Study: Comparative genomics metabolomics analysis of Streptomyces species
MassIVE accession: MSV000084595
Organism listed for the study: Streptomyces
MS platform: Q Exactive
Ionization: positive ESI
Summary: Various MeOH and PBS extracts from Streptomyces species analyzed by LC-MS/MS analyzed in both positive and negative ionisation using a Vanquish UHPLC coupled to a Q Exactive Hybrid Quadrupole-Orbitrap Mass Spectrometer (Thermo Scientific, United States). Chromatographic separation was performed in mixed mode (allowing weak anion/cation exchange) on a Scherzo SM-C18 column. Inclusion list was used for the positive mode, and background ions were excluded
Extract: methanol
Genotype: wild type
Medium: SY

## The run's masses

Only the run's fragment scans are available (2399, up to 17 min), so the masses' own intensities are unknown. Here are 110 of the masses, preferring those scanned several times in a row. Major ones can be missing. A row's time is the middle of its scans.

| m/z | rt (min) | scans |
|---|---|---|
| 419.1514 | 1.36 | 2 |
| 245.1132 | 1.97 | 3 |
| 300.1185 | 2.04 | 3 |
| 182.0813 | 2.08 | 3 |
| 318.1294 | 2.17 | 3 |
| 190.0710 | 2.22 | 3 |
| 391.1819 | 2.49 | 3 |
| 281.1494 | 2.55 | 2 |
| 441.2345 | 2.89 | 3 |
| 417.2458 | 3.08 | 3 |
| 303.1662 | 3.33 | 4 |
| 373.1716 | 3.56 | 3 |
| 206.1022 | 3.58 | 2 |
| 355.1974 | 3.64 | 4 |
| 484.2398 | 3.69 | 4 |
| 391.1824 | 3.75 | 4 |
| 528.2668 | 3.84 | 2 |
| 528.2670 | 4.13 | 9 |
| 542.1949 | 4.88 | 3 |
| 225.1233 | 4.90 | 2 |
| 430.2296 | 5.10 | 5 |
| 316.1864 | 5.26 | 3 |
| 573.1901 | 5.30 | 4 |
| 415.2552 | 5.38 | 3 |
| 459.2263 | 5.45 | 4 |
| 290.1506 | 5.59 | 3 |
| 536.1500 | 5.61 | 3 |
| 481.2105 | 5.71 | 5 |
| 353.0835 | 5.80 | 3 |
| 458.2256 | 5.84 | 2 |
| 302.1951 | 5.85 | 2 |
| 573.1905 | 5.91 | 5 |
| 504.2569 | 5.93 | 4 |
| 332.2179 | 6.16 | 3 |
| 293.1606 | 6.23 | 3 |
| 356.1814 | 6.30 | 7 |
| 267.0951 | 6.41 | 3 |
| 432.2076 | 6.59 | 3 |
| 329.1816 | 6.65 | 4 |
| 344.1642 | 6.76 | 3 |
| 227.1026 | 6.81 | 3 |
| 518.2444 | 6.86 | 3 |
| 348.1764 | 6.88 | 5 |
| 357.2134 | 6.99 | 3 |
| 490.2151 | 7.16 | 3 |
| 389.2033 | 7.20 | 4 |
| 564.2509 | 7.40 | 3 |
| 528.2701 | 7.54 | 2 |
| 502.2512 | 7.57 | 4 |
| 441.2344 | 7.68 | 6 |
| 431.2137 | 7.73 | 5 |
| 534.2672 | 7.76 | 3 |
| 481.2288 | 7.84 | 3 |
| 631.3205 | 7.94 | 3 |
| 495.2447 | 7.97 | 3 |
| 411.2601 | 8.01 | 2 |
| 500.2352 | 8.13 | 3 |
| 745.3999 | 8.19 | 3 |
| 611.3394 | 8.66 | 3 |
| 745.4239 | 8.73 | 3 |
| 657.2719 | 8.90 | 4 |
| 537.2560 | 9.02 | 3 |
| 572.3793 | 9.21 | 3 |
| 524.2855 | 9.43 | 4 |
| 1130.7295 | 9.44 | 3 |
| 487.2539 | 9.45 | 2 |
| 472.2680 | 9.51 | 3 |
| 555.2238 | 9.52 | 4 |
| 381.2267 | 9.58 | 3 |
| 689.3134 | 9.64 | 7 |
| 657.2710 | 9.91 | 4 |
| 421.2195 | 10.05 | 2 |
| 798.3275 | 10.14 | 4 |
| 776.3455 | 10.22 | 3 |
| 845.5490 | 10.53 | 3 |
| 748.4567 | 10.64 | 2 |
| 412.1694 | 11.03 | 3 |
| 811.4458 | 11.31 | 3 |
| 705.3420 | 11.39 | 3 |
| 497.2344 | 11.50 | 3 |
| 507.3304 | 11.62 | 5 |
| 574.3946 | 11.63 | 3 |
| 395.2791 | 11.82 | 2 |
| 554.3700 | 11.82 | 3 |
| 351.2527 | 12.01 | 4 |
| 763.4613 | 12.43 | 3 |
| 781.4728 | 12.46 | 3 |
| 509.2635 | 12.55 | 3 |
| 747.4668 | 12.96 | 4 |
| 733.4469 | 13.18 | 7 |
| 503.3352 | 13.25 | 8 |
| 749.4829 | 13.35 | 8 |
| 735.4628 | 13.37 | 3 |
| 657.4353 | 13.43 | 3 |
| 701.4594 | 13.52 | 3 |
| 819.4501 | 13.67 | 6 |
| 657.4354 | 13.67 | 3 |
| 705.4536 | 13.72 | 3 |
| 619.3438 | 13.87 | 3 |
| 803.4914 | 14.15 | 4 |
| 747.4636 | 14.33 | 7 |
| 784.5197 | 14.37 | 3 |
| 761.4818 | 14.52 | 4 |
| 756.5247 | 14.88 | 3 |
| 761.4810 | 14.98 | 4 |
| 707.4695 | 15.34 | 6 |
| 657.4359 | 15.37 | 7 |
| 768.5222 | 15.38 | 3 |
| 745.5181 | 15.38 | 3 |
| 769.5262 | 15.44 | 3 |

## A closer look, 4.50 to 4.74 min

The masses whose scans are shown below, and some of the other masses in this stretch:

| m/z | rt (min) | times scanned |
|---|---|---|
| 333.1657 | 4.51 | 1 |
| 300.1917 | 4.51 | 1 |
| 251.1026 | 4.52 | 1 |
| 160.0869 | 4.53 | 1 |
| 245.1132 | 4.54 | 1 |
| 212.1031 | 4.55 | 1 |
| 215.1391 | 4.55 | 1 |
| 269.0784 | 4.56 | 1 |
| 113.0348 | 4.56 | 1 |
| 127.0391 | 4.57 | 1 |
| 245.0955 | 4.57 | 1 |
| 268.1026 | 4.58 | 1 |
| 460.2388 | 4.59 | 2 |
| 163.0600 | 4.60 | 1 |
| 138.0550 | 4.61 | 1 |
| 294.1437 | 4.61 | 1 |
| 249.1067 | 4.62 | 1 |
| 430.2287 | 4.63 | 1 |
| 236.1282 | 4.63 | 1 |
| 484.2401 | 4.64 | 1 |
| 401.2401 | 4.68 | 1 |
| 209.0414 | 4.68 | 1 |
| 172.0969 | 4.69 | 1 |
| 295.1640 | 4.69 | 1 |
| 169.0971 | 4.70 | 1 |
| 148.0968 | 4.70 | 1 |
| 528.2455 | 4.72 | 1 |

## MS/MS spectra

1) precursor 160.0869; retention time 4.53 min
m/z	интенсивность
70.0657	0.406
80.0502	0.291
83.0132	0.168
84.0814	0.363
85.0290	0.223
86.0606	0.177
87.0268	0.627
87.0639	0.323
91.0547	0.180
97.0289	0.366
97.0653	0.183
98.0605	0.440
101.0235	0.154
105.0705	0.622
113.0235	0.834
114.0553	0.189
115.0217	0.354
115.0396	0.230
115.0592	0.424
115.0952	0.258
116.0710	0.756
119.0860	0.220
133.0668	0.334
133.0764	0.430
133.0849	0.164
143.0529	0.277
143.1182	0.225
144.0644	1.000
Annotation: Precursor loses HCN to 133.0764. Small ions: 133.0764 C8H9N2+, 119.0860 C9H11+, 105.0705 C8H9+, 97.0653 C6H9O+, 91.0547 C7H7+, 84.0814 C5H10N+, 70.0657 C4H8N+. Possible markers: 91.0547 (benzyl or tropylium), 84.0814 (lysine or pipecolate immonium), 70.0657 (proline immonium).

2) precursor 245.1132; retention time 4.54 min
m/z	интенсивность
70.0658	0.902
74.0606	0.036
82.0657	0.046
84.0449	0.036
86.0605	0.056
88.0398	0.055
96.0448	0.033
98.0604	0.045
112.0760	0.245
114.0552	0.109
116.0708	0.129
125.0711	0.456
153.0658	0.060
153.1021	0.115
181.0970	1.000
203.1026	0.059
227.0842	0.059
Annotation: Likely formula C10H16N2O5 ([M+H]+, ion C10H17N2O5+). Confidence 0.93. Likely class: Carboxylic acids and derivatives.
Ranked candidates for C10H16N2O5 [M+H]+: 9% CC(=O)N1CCCC1C(=O)NC(CO)C(=O)O (in silico) | 3% Prolylglutamic acid, O=C(O)CCC(NC(=O)C1CCCN1)C(=O)O | 88% something else
Peak formulas, by exact mass: m/z 70.0658 C4H8N+ | m/z 82.0657 C5H8N+ | m/z 86.0605 C4H8NO+ | m/z 88.0398 C3H6NO2+ | m/z 98.0604 C5H8NO+ | m/z 112.0760 C6H10NO+ | m/z 114.0552 C5H8NO2+ | m/z 116.0708 C5H10NO2+ | m/z 125.0711 C6H9N2O+ | m/z 153.0658 C7H9N2O2+ | m/z 153.1021 C8H13N2O+ | m/z 181.0970 C9H13N2O2+ | m/z 203.1026 C8H15N2O4+

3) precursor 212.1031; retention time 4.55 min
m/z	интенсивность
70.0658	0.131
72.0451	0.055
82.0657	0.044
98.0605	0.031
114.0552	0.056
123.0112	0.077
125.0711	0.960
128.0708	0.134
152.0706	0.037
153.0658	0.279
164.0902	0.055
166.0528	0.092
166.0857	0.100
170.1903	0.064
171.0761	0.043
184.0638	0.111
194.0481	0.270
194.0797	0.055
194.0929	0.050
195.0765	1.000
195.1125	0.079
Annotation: Likely formula C9H13N3O3 ([M+H]+, ion C9H14N3O3+). Confidence 0.91. Likely class: Carboxylic acids and derivatives.
Ranked candidates for C9H13N3O3 [M+H]+: 12% NC(=O)CC1NC(=O)C2CCCN2C1=O (in silico) | 88% something else
Peak formulas, by exact mass: m/z 70.0658 C4H8N+ | m/z 72.0451 C3H6NO+ | m/z 82.0657 C5H8N+ | m/z 114.0552 C5H8NO2+ | m/z 125.0711 C6H9N2O+ | m/z 128.0708 C6H10NO2+ | m/z 153.0658 C7H9N2O2+ | m/z 171.0761 C7H11N2O3+ | m/z 194.0929 C9H12N3O2+ | m/z 195.0765 C9H11N2O3+

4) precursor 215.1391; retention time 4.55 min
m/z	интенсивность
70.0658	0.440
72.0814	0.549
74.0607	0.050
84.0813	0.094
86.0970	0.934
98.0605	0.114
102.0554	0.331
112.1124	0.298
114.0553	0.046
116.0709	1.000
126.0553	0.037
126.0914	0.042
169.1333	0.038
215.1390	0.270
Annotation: Likely formula C10H18N2O3 ([M+H]+, ion C10H19N2O3+). Confidence 0.83. Likely class: Carboxylic acids and derivatives. A better scan would help confirm this.
Peak formulas, by exact mass: m/z 70.0658 C4H8N+ | m/z 72.0814 C4H10N+ | m/z 74.0607 C3H8NO+ | m/z 84.0813 C5H10N+ | m/z 86.0970 C5H12N+ | m/z 98.0605 C5H8NO+ | m/z 102.0554 C4H8NO2+ | m/z 112.1124 C7H14N+ | m/z 114.0553 C5H8NO2+ | m/z 116.0709 C5H10NO2+ | m/z 126.0914 C7H12NO+ | m/z 215.1390 C10H19N2O3+ precursor

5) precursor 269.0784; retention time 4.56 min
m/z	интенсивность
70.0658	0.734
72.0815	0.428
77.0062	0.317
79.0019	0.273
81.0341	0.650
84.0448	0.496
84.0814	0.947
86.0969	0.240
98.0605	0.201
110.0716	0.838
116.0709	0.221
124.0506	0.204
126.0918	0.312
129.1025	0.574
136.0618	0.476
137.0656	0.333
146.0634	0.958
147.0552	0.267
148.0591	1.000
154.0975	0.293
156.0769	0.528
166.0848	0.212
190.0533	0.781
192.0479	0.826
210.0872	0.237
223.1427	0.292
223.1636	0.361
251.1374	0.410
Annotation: Small ions: 156.0769 C6H10N3O2+, 154.0975 C7H12N3O+, 147.0552 C8H7N2O+, 136.0618 C5H6N5+, 129.1025 C6H13N2O+, 126.0918 C7H12NO+, 124.0506 C5H6N3O+, 116.0709 C5H10NO2+, 110.0716 C5H8N3+, 98.0605 C5H8NO+, 86.0969 C5H12N+, 84.0814 C5H10N+, 84.0448 C4H6NO+, 81.0341 C5H5O+. Possible markers: 136.0618 (protonated adenine), 110.0716 (histidine immonium), 86.0969 (leucine or isoleucine immonium).

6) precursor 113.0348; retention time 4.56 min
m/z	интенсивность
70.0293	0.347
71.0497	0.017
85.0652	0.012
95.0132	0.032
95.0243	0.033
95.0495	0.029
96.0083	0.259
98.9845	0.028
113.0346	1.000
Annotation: Likely formula C4H4N2O2 ([M+H]+, ion C4H5N2O2+). Confidence 0.99. Likely class: Diazines.
Ranked candidates for C4H4N2O2 [M+H]+: 39% Uracil, O=c1cc[nH]c(=O)[nH]1 | 61% something else
Peak formulas, by exact mass: m/z 70.0293 C3H4NO+ | m/z 95.0243 C4H3N2O+ | m/z 96.0083 C4H2NO2+ | m/z 113.0346 C4H5N2O2+ precursor

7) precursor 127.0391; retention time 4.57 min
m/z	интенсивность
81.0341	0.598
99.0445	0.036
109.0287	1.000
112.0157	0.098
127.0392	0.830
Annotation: Ion formula C6H7O3+; adduct and structure open. Confidence 1.00.
Peak formulas, by exact mass: m/z 81.0341 C5H5O+ | m/z 109.0287 C6H5O2+ | m/z 127.0392 C6H7O3+ precursor

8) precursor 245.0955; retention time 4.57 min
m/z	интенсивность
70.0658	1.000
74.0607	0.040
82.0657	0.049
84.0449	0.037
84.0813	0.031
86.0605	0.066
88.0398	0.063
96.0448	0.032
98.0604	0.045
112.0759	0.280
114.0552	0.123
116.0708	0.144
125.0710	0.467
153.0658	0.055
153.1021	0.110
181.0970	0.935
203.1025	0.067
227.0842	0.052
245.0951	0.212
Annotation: Tentative composition C10H17N2O3S+. Confidence 0.76. Likely class: Carboxylic acids and derivatives.
Peak formulas, by exact mass: m/z 70.0658 C4H8N+ | m/z 82.0657 C5H8N+ | m/z 86.0605 C4H8NO+ | m/z 88.0398 C3H6NO2+ | m/z 98.0604 C5H8NO+ | m/z 112.0759 C6H10NO+ | m/z 114.0552 C5H8NO2+ | m/z 116.0708 C5H10NO2+ | m/z 125.0710 C6H9N2O+ | m/z 153.0658 C7H9N2O2+ | m/z 153.1021 C8H13N2O+ | m/z 181.0970 C9H13N2O2+ | m/z 245.0951 C10H17N2O3S+ precursor

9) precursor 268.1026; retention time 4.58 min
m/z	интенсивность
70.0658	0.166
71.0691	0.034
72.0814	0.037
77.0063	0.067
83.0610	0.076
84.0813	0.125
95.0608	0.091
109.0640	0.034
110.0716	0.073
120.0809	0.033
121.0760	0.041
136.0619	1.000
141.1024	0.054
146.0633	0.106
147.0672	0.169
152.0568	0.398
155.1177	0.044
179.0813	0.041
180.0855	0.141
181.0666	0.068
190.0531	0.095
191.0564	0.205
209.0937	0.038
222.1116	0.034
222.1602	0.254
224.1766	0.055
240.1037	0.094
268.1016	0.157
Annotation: Precursor loses C5H8O4 to 136.0619. Small ions: 141.1024 C7H13N2O+, 136.0619 C5H6N5+, 110.0716 C5H8N3+, 95.0608 C5H7N2+, 84.0813 C5H10N+, 83.0610 C4H7N2+. Possible markers: 136.0619 (protonated adenine).

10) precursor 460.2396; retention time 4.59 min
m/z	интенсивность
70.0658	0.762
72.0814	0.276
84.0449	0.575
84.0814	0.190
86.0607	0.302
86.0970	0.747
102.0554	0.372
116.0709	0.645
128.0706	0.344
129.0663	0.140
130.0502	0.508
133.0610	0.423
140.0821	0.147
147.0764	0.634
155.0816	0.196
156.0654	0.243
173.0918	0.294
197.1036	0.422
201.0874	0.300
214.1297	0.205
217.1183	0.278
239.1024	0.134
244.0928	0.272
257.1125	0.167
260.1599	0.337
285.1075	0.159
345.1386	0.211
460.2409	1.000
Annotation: Tentative composition C19H34N5O8+. This spectrum alone may not be enough to confirm it. Confidence 0.68.
Peak formulas, by exact mass: m/z 70.0658 C4H8N+ | m/z 72.0814 C4H10N+ | m/z 84.0449 C4H6NO+ | m/z 84.0814 C5H10N+ | m/z 86.0607 C4H8NO+ | m/z 86.0970 C5H12N+ | m/z 102.0554 C4H8NO2+ | m/z 116.0709 C5H10NO2+ | m/z 128.0706 C6H10NO2+ | m/z 129.0663 C5H9N2O2+ | m/z 130.0502 C5H8NO3+ | m/z 133.0610 C4H9N2O3+ | m/z 140.0821 C6H10N3O+ | m/z 147.0764 C5H11N2O3+ | m/z 155.0816 C7H11N2O2+ | m/z 156.0654 C7H10NO3+ | m/z 173.0918 C7H13N2O3+ | m/z 197.1036 C8H13N4O2+ | m/z 201.0874 C8H13N2O4+ | m/z 214.1297 C8H16N5O2+ | m/z 217.1183 C9H17N2O4+ | m/z 239.1024 C11H15N2O4+ | m/z 244.0928 C9H14N3O5+ | m/z 257.1125 C9H15N5O4+• | m/z 285.1075 C10H15N5O5+• | m/z 460.2409 C19H34N5O8+ precursor

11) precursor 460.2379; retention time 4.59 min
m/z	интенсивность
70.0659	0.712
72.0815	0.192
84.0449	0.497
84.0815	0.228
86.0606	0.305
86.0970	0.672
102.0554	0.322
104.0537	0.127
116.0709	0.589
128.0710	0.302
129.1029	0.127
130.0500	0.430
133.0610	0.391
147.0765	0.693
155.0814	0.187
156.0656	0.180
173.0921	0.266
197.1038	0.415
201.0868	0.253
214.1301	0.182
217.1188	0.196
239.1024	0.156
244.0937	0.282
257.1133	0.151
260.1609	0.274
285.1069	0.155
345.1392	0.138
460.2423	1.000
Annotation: Small ions: 173.0921 C7H13N2O3+, 156.0656 C7H10NO3+, 155.0814 C7H11N2O2+, 147.0765 C5H11N2O3+, 130.0500 C5H8NO3+, 129.1029 C6H13N2O+, 128.0710 C6H10NO2+, 116.0709 C5H10NO2+, 102.0554 C4H8NO2+, 86.0970 C5H12N+, 86.0606 C4H8NO+, 84.0449 C4H6NO+. Possible markers: 86.0970 (leucine or isoleucine immonium), 84.0449 (glutamate or glutamine fragment).

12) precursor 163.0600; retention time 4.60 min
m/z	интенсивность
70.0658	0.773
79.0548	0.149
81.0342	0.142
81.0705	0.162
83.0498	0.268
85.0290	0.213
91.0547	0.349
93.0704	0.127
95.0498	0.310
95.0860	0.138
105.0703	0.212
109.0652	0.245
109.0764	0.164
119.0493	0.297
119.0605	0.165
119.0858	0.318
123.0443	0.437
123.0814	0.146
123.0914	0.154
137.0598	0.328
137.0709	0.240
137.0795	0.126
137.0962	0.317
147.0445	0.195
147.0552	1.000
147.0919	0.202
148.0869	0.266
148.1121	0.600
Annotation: Small ions: 119.0605 C7H7N2+, 109.0652 C7H9O+, 105.0703 C8H9+, 93.0704 C7H9+, 91.0547 C7H7+, 85.0290 C4H5O2+, 83.0498 C5H7O+, 79.0548 C6H7+. Possible markers: 91.0547 (benzyl or tropylium).

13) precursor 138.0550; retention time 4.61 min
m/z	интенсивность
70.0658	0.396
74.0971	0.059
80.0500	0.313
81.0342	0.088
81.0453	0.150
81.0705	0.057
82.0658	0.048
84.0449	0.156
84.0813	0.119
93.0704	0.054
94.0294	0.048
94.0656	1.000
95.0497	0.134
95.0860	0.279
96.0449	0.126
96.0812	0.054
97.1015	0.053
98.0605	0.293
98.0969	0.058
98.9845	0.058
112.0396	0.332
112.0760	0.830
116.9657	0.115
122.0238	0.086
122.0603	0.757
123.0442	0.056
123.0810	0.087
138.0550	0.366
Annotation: Ion formula C7H8NO2+; adduct and structure open. Confidence 0.93.
Peak formulas, by exact mass: m/z 80.0500 C5H6N+ | m/z 81.0342 C5H5O+ | m/z 82.0658 C5H8N+ | m/z 84.0449 C4H6NO+ | m/z 94.0294 C5H4NO+ | m/z 94.0656 C6H8N+ | m/z 95.0497 C6H7O+ | m/z 96.0449 C5H6NO+ | m/z 112.0396 C5H6NO2+ | m/z 122.0238 C6H4NO2+ | m/z 138.0550 C7H8NO2+ precursor

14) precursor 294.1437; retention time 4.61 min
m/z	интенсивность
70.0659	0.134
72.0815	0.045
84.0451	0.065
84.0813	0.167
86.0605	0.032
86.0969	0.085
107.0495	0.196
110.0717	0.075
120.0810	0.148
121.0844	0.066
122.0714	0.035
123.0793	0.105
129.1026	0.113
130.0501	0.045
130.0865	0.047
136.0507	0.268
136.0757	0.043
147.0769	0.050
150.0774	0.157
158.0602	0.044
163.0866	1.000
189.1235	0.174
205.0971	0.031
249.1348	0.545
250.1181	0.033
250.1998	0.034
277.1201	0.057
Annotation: Small ions: 163.0866 C9H11N2O+, 150.0774 C6H8N5+, 147.0769 C5H11N2O3+, 129.1026 C6H13N2O+, 120.0810 C8H10N+, 110.0717 C5H8N3+, 107.0495 C7H7O+, 86.0969 C5H12N+, 84.0813 C5H10N+. Possible markers: 84.0813 (lysine or pipecolate immonium).

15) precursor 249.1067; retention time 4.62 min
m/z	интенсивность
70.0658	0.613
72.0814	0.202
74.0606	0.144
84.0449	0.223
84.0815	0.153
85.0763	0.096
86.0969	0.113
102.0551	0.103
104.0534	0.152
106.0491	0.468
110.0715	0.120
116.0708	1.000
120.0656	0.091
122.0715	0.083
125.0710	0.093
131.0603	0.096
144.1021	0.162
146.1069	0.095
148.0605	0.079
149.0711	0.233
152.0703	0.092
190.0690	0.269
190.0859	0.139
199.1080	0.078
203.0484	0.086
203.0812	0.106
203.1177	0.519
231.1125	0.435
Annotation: Small ions: 148.0605 C5H10NO4+, 144.1021 C7H14NO2+, 131.0603 C8H7N2+, 125.0710 C6H9N2O+, 122.0715 C6H8N3+, 120.0656 C4H10NO3+, 116.0708 C5H10NO2+, 110.0715 C5H8N3+, 102.0551 C4H8NO2+, 86.0969 C5H12N+, 85.0763 C4H9N2+, 84.0449 C4H6NO+, 74.0606 C3H8NO+. Possible markers: 84.0449 (glutamate or glutamine fragment).

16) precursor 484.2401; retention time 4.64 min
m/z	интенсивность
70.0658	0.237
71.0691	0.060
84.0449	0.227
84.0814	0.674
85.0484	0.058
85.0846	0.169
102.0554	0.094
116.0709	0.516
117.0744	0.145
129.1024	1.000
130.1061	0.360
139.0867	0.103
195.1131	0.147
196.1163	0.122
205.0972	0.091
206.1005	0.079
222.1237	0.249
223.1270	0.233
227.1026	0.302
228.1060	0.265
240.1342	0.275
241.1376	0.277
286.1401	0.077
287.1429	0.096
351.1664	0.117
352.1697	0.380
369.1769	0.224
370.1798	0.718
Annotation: Likely formula C21H33N5O8 ([M+H]+, ion C21H34N5O8+). Confidence 0.90.
Ranked candidates: 10% NCCCCC(NC(=O)C1CCC(=O)N1)C(=O)NC(CCC(=O)O)C(=O)N1CCCC1C(=O)O as [M+H]+ (in silico) | 4% NCCCCC(NC(=O)C(N)CCC(=O)O)C(=O)NC(CCC(=O)O)C(=O)N1CCCC1C(=O)O as [M+H-H2O]+ (in silico) | 86% something else
Peak formulas, by exact mass: m/z 70.0658 C4H8N+ | m/z 84.0449 C4H6NO+ | m/z 84.0814 C5H10N+ | m/z 102.0554 C4H8NO2+ | m/z 116.0709 C5H10NO2+ | m/z 129.1024 C6H13N2O+ | m/z 139.0867 C7H11N2O+ | m/z 195.1131 C10H15N2O2+ | m/z 205.0972 C11H13N2O2+ | m/z 222.1237 C11H16N3O2+ | m/z 227.1026 C10H15N2O4+ | m/z 240.1342 C11H18N3O3+ | m/z 286.1401 C12H20N3O5+ | m/z 351.1664 C16H23N4O5+ | m/z 369.1769 C16H25N4O6+

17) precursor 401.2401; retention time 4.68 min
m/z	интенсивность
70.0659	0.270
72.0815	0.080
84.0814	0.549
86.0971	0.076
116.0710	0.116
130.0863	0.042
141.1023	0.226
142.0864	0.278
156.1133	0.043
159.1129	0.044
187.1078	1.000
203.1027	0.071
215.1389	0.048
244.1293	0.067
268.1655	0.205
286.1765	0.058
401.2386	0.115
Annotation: Likely formula C18H32N4O6 ([M+H]+, ion C18H33N4O6+). Confidence 1.00. Likely class: Carboxylic acids and derivatives.
Ranked candidates for C18H32N4O6 [M+H]+: 18% CC(C)C(NC(=O)C(N)CCCCNCC(=O)O)C(=O)N1CCCC1C(=O)O (in silico) | 82% something else
Peak formulas, by exact mass: m/z 70.0659 C4H8N+ | m/z 72.0815 C4H10N+ | m/z 84.0814 C5H10N+ | m/z 86.0971 C5H12N+ | m/z 116.0710 C5H10NO2+ | m/z 130.0863 C6H12NO2+ | m/z 141.1023 C7H13N2O+ | m/z 142.0864 C7H12NO2+ | m/z 156.1133 C7H14N3O+ | m/z 159.1129 C7H15N2O2+ | m/z 187.1078 C8H15N2O3+ | m/z 203.1027 C8H15N2O4+ | m/z 215.1389 C10H19N2O3+ | m/z 244.1293 C10H18N3O4+ | m/z 268.1655 C13H22N3O3+ | m/z 286.1765 C13H24N3O4+ | m/z 401.2386 C18H33N4O6+ precursor

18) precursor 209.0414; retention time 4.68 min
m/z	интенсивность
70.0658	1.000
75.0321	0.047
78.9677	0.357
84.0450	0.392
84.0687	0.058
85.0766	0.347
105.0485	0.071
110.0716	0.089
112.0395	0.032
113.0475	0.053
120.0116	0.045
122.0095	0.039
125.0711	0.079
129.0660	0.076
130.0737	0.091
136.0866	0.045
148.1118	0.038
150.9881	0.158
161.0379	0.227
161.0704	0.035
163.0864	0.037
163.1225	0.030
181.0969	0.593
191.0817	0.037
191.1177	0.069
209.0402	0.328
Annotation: Precursor loses CH4S to 161.0379.

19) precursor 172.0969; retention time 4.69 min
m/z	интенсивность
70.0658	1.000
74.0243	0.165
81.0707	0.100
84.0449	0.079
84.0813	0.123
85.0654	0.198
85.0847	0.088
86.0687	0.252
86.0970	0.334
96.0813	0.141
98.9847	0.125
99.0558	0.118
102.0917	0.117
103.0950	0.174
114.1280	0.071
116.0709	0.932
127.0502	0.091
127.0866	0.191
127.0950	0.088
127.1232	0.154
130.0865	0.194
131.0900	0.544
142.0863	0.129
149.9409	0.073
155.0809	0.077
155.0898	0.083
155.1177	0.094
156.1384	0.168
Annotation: Likely formula C8H13NO3 ([M+H]+, ion C8H14NO3+). Confidence 0.97.
Peak formulas, by exact mass: m/z 70.0658 C4H8N+ | m/z 74.0243 C2H4NO2+ | m/z 81.0707 C6H9+ | m/z 84.0449 C4H6NO+ | m/z 84.0813 C5H10N+ | m/z 85.0654 C5H9O+ | m/z 86.0970 C5H12N+ | m/z 96.0813 C6H10N+ | m/z 102.0917 C5H12NO+ | m/z 116.0709 C5H10NO2+ | m/z 130.0865 C6H12NO2+ | m/z 142.0863 C7H12NO2+

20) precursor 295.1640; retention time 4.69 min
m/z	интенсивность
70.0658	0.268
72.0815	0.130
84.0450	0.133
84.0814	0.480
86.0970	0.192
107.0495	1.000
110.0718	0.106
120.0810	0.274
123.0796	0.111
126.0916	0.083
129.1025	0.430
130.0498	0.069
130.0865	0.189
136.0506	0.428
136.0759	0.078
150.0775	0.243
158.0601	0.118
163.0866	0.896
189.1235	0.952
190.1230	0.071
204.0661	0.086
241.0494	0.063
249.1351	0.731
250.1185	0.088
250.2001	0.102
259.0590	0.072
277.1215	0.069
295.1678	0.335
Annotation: Small ions: 163.0866 C9H11N2O+, 150.0775 C6H8N5+, 136.0759 C8H10NO+, 130.0865 C6H12NO2+, 130.0498 C5H8NO3+, 129.1025 C6H13N2O+, 126.0916 C7H12NO+, 120.0810 C8H10N+, 110.0718 C5H8N3+, 107.0495 C7H7O+, 86.0970 C5H12N+, 84.0814 C5H10N+. Possible markers: 120.0810 (phenylalanine immonium), 86.0970 (leucine or isoleucine immonium), 84.0814 (lysine or pipecolate immonium). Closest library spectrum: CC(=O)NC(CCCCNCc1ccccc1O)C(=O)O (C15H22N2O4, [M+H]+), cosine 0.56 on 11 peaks; too weak to name it.

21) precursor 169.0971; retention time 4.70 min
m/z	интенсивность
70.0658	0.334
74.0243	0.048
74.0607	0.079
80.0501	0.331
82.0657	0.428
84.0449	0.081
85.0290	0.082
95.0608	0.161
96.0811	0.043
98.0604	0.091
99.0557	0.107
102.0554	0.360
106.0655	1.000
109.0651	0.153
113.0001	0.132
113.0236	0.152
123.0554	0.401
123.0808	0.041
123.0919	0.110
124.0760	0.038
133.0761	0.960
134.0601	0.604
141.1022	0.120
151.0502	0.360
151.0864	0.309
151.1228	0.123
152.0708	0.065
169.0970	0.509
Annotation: Ion formula C8H13N2O2+; adduct and structure open. Confidence 1.00.
Peak formulas, by exact mass: m/z 70.0658 C4H8N+ | m/z 74.0243 C2H4NO2+ | m/z 74.0607 C3H8NO+ | m/z 80.0501 C5H6N+ | m/z 82.0657 C5H8N+ | m/z 84.0449 C4H6NO+ | m/z 85.0290 C4H5O2+ | m/z 95.0608 C5H7N2+ | m/z 96.0811 C6H10N+ | m/z 98.0604 C5H8NO+ | m/z 99.0557 C4H7N2O+ | m/z 102.0554 C4H8NO2+ | m/z 106.0655 C7H8N+ | m/z 109.0651 C7H9O+ | m/z 123.0554 C6H7N2O+ | m/z 123.0919 C7H11N2+ | m/z 133.0761 C8H9N2+ | m/z 134.0601 C8H8NO+ | m/z 141.1022 C7H13N2O+ | m/z 151.0864 C8H11N2O+ | m/z 152.0708 C8H10NO2+ | m/z 169.0970 C8H13N2O2+ precursor

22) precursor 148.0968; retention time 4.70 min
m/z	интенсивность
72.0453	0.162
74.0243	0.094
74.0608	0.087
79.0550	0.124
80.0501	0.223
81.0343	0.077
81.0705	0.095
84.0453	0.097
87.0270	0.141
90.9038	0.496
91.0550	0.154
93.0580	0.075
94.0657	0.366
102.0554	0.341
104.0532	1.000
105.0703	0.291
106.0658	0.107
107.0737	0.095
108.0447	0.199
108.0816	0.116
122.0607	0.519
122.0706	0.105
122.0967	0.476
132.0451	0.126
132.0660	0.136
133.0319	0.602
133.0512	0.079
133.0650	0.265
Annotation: Ion formula C6H14NO3+; adduct and structure open. Some main peaks are unassigned, so the spectrum may be mixed.

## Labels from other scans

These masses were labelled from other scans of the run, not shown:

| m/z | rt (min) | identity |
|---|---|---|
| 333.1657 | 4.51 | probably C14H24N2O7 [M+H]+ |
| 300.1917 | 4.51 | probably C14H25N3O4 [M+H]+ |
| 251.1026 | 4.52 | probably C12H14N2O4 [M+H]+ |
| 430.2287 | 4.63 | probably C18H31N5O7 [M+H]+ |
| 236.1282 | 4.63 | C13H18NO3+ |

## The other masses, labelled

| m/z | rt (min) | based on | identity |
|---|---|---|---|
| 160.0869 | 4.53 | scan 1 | unknown |
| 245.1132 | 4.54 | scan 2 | probably C10H16N2O5 [M+H]+ |
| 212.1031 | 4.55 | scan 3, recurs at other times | probably C9H13N3O3 [M+H]+ (perhaps background, or a peak's tail) |
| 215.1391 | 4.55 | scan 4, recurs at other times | probably C10H18N2O3 [M+H]+ (perhaps background, or a peak's tail) |
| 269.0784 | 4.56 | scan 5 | unknown |
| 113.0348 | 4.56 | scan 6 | probably C4H4N2O2 [M+H]+ |
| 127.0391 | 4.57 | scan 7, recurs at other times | C6H7O3+ (perhaps background, or a peak's tail) |
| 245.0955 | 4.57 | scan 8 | tentatively C10H17N2O3S+ |
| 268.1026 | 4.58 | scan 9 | unknown |
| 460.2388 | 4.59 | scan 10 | tentatively C19H34N5O8+ |
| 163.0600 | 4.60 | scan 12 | unknown |
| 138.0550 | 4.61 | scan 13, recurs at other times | C7H8NO2+ (perhaps background, or a peak's tail) |
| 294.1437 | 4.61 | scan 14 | unknown |
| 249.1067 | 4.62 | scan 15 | unknown |
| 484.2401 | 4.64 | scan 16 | probably C21H33N5O8 [M+H]+ |
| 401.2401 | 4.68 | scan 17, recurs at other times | probably C18H32N4O6 [M+H]+ (perhaps background, or a peak's tail) |
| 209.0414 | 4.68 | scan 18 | unknown |
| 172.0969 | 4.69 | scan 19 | probably C8H13NO3 [M+H]+ |
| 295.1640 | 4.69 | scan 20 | unknown |
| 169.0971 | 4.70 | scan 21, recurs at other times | C8H13N2O2+ (perhaps background, or a peak's tail) |
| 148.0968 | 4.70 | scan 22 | probably C6H14NO3+ (the spectrum may be mixed) |
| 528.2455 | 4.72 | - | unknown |